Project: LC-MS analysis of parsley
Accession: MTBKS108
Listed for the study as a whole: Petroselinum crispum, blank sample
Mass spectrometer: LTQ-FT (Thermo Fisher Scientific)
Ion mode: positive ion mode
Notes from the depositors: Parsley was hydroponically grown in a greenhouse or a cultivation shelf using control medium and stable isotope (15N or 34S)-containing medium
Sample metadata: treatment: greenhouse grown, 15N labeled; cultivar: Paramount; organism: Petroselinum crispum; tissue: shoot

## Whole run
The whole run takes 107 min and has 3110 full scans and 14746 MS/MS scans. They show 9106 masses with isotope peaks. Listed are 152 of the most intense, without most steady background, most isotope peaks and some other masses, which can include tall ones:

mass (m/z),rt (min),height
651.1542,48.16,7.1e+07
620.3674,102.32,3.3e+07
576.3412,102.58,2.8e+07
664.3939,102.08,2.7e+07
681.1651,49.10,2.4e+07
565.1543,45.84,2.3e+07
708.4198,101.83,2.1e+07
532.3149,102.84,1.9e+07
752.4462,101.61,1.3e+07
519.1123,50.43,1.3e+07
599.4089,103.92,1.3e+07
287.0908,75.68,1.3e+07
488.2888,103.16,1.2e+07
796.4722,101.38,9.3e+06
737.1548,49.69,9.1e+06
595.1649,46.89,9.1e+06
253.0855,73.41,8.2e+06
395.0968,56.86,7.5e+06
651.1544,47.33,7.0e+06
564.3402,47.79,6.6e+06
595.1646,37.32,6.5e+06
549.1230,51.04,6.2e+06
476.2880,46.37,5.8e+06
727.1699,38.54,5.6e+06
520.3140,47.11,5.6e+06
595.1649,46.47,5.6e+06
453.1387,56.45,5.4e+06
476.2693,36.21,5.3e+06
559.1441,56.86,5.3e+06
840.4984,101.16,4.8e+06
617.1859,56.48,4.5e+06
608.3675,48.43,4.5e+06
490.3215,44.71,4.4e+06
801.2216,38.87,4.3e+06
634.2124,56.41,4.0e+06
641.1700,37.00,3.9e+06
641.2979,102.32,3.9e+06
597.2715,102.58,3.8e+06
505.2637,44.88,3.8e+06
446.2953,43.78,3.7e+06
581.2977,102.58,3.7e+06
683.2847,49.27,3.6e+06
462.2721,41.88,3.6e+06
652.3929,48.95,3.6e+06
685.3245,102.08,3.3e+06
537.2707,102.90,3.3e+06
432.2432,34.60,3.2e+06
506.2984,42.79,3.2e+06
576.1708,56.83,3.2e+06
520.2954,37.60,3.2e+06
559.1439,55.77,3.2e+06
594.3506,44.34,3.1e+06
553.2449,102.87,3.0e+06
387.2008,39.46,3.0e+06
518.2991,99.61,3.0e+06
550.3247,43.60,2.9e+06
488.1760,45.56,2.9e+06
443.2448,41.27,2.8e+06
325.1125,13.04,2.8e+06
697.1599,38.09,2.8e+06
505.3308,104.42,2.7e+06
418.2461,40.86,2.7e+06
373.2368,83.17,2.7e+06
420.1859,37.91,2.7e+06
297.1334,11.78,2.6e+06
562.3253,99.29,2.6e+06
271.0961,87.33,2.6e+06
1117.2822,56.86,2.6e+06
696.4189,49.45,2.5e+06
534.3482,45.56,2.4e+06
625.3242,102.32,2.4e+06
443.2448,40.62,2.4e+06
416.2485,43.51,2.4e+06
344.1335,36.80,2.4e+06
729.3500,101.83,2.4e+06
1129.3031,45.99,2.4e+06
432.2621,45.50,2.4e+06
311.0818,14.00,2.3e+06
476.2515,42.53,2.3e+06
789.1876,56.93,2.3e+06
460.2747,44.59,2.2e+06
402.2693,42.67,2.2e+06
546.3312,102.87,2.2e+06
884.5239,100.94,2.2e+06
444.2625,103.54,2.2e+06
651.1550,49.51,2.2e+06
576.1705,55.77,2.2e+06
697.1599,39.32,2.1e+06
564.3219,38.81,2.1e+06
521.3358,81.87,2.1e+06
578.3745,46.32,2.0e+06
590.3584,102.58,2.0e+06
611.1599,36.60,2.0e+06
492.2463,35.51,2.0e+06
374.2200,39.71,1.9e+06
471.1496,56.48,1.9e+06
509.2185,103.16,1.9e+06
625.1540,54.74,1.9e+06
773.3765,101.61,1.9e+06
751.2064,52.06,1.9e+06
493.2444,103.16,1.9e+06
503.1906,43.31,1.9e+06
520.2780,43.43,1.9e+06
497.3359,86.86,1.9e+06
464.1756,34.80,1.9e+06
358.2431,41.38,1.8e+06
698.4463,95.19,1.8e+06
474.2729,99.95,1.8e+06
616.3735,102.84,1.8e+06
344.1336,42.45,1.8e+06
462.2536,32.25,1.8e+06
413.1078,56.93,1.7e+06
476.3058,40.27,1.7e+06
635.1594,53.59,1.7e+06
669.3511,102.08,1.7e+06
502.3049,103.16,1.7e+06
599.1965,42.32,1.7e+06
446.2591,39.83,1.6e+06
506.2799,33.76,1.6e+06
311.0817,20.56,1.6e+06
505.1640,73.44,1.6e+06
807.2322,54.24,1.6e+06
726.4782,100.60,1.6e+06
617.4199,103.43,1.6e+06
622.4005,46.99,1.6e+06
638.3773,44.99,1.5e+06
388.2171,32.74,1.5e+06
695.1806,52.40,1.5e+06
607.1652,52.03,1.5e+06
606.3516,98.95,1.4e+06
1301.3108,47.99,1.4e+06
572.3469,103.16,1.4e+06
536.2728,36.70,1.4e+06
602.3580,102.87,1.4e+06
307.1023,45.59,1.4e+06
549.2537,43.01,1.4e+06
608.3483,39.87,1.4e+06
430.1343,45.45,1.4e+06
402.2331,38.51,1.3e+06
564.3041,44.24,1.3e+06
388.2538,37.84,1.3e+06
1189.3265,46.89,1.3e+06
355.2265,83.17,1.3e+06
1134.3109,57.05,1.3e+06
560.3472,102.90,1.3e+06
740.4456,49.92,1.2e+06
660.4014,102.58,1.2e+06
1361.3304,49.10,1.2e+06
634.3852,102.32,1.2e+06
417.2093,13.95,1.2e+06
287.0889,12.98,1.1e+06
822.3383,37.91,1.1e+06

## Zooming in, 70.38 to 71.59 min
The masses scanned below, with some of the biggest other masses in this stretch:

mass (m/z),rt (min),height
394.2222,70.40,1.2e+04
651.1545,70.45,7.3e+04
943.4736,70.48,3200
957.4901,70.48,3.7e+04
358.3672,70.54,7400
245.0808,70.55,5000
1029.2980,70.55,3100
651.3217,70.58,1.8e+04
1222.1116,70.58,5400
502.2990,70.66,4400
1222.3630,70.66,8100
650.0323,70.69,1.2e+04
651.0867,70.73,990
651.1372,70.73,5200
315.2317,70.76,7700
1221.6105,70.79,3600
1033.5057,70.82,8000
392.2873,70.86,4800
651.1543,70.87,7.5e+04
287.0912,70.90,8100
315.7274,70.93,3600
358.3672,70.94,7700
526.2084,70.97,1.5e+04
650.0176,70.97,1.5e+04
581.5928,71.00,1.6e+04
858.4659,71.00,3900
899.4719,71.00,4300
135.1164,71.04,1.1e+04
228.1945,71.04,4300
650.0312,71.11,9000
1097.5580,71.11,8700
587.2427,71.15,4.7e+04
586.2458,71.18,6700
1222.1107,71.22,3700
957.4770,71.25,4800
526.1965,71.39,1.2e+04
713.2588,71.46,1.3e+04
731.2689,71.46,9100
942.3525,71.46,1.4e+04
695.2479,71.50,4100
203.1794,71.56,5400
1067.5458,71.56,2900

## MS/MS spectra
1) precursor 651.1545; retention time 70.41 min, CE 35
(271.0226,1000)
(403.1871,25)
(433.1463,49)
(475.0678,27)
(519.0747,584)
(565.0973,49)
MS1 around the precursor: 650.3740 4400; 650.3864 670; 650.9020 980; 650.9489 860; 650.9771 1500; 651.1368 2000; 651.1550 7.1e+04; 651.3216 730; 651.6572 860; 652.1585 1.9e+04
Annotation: Tentative formulas, best first: C27H32NaO17+ 0.41.

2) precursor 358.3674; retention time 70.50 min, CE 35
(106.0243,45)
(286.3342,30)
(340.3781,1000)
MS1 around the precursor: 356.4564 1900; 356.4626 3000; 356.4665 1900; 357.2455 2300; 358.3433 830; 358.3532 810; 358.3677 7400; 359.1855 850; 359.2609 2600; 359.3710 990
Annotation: Ion formula probably C22H48NO2+. Much of the strong signal is not assigned to this ion.

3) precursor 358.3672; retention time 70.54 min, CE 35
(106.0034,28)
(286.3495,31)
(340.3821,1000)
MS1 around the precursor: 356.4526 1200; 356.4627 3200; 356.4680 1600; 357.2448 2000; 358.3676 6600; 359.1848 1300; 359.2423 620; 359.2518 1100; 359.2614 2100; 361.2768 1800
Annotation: Ion formula probably C22H48NO2+. A better scan would help confirm this. Much of the strong signal is not assigned to this ion.

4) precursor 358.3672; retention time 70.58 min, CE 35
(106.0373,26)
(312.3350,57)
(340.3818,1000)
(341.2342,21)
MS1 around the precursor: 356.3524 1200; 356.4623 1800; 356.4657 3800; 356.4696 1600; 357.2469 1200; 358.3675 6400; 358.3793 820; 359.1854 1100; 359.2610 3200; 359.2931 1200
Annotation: Ion formula probably C22H48NO2+. Much of the strong signal is not assigned to this ion.

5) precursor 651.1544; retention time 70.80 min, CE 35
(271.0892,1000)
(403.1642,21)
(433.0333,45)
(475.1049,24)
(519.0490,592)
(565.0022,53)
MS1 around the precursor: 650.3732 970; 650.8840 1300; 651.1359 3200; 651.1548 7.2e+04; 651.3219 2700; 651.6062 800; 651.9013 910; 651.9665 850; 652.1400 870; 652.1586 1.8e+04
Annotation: Ion formula C29H31O17+; adduct and structure open. A better scan would help confirm this. Much of the strong signal is not assigned to this ion.

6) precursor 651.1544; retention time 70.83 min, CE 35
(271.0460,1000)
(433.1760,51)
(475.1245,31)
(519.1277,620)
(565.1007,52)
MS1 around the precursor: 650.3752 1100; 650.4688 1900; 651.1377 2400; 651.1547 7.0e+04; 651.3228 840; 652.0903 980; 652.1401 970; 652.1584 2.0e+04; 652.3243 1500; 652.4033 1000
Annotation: Ion formula C29H31O17+; adduct and structure open. A better scan would help confirm this.
Fragment ions:
271.0460 C11H11O8+
519.1277 C28H23O10+

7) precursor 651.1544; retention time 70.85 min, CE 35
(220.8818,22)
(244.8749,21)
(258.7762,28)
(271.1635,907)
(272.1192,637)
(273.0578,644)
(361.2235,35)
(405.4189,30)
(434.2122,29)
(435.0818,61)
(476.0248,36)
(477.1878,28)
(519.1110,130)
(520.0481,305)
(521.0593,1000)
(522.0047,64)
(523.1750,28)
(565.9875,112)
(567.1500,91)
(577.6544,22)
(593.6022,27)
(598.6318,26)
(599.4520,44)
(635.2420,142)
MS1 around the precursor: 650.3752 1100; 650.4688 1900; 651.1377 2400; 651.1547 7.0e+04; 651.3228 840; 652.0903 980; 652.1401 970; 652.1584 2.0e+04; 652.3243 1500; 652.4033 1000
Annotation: Ion formula C29H31O17+; adduct and structure open. A better scan would help confirm this.

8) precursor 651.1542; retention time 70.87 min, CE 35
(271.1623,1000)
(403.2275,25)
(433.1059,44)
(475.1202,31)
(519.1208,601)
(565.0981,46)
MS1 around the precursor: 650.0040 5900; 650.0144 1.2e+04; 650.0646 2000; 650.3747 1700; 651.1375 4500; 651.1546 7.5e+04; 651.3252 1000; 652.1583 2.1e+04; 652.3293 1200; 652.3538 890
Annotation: Ion formula C29H31O17+; adduct and structure open. A better scan would help confirm this. Much of the strong signal is not assigned to this ion.

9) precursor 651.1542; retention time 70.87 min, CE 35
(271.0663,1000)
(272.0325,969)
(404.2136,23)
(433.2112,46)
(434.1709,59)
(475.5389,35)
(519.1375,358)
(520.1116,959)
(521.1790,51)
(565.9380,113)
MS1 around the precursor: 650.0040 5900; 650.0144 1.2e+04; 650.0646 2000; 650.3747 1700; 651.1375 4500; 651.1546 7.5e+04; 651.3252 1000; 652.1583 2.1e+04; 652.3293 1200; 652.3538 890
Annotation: Ion formula C29H31O17+; adduct and structure open. A better scan would help confirm this.
Fragment ions:
271.0663 C8H15O10+
272.0325 C14H8O6+•

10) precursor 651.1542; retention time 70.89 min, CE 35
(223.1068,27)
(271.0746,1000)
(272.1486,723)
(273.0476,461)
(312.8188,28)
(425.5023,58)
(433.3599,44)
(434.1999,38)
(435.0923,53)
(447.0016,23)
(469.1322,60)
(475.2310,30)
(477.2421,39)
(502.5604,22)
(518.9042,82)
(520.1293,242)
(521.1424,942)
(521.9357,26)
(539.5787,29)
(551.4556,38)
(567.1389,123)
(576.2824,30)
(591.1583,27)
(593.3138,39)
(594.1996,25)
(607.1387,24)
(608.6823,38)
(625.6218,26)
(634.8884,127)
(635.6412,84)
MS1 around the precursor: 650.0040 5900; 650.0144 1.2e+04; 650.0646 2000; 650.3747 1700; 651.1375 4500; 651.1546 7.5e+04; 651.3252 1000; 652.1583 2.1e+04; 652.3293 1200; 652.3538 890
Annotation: Ion formula C29H31O17+; adduct and structure open. A better scan would help confirm this.
Fragment ions:
271.0746 C19H11O2+
435.0923 C20H19O11+
469.1322 C21H25O12+
521.1424 C28H25O10+

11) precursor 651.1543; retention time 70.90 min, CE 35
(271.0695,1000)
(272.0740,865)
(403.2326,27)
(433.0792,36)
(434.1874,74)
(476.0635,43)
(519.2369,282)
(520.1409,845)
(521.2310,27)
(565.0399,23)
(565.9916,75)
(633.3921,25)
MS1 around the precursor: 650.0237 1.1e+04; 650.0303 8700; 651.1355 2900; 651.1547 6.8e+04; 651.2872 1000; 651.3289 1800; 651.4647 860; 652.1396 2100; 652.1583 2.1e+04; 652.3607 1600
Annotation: Ion formula C29H31O17+; adduct and structure open. A better scan would help confirm this.

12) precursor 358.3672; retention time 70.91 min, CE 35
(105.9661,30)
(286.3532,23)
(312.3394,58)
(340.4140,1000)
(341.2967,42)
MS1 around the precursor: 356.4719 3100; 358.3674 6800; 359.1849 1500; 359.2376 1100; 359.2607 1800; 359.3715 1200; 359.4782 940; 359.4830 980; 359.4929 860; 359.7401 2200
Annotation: Ion formula probably C22H48NO2+. Much of the strong signal is not assigned to this ion.

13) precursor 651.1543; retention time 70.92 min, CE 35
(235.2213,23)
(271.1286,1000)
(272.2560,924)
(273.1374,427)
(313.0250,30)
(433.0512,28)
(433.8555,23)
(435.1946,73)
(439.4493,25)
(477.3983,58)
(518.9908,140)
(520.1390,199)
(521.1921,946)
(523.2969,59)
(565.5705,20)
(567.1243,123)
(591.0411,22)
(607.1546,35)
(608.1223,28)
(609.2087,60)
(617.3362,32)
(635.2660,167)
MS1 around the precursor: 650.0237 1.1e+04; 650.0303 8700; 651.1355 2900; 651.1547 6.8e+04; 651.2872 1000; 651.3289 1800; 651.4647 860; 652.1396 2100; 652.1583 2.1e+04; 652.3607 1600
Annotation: Ion formula C29H31O17+; adduct and structure open. A better scan would help confirm this. Much of the strong signal is not assigned to this ion.

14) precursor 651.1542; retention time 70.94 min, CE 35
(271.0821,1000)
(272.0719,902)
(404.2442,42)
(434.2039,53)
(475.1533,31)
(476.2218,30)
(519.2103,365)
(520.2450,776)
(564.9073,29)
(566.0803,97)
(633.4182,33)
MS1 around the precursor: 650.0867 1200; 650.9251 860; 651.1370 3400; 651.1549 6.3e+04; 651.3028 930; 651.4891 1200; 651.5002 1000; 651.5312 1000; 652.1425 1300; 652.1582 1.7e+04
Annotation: Ion formula C29H31O17+; adduct and structure open. A better scan would help confirm this.

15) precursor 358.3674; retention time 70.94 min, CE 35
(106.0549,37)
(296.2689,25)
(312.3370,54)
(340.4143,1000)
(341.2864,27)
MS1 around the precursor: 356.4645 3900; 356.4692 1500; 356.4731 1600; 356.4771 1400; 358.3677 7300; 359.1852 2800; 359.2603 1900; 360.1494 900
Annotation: Ion formula probably C22H48NO2+. Much of the strong signal is not assigned to this ion.

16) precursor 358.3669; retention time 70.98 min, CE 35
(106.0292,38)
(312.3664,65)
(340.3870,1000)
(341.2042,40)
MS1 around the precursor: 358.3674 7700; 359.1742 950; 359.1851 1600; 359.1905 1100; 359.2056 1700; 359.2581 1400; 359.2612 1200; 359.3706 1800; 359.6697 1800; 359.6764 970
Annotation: Ion formula probably C22H48NO2+. A better scan would help confirm this. Much of the strong signal is not assigned to this ion.

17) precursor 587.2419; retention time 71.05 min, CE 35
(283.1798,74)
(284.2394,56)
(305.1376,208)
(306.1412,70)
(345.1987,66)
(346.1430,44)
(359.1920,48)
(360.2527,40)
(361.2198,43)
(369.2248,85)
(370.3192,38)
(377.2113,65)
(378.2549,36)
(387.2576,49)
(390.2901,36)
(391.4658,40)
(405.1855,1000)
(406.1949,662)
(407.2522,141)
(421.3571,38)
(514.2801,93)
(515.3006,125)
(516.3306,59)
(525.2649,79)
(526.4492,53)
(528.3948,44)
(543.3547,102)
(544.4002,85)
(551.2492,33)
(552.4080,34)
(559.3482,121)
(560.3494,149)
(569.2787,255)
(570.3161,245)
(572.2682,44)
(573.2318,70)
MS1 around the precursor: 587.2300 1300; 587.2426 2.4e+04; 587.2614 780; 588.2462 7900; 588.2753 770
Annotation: Tentative formulas, best first: C30H39N2O8S+ 0.09.

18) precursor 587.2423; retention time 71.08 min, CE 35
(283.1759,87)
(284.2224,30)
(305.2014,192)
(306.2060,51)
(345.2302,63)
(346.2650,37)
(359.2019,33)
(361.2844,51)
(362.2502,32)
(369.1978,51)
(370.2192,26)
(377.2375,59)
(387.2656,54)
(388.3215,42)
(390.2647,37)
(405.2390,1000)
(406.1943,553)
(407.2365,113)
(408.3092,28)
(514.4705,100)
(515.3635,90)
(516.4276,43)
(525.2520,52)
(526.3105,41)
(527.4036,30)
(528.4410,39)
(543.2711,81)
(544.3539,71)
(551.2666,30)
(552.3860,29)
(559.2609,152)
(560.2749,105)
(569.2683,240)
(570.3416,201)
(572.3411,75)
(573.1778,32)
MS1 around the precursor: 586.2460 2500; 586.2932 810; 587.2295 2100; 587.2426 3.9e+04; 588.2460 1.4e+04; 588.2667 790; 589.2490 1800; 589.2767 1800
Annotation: Tentative formulas, best first: C30H39N2O8S+ 0.08.

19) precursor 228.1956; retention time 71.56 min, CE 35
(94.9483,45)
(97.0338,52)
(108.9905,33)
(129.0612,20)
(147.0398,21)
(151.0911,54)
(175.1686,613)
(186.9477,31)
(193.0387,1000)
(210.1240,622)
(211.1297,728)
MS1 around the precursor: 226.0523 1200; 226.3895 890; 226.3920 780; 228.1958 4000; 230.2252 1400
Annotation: Ion formula probably C13H26NO2+. Much of the strong signal is not assigned to this ion.

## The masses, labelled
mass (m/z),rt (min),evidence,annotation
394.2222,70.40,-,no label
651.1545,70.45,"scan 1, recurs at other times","no label (perhaps background, or a peak's tail)"
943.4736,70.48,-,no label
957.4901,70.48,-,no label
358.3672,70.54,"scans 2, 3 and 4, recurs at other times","tentatively C22H48NO2+ (the spectrum may be mixed) (perhaps background, or a peak's tail)"
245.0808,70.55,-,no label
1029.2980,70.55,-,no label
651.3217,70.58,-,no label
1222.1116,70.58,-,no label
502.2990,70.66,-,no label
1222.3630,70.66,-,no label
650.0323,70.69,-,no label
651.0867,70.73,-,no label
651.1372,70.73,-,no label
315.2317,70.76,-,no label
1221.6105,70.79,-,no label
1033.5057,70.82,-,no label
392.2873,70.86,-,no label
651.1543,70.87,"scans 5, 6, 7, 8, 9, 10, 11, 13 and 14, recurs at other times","probably C29H31O17+ (the spectrum may be mixed) (perhaps background, or a peak's tail)"
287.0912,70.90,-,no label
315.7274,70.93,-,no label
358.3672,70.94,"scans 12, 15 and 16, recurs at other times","tentatively C22H48NO2+ (the spectrum may be mixed) (perhaps background, or a peak's tail)"
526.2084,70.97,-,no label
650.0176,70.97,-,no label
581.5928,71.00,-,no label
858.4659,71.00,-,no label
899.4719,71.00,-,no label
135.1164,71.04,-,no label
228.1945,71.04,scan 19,tentatively C13H26NO2+ (the spectrum may be mixed)
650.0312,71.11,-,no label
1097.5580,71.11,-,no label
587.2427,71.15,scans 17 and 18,no label
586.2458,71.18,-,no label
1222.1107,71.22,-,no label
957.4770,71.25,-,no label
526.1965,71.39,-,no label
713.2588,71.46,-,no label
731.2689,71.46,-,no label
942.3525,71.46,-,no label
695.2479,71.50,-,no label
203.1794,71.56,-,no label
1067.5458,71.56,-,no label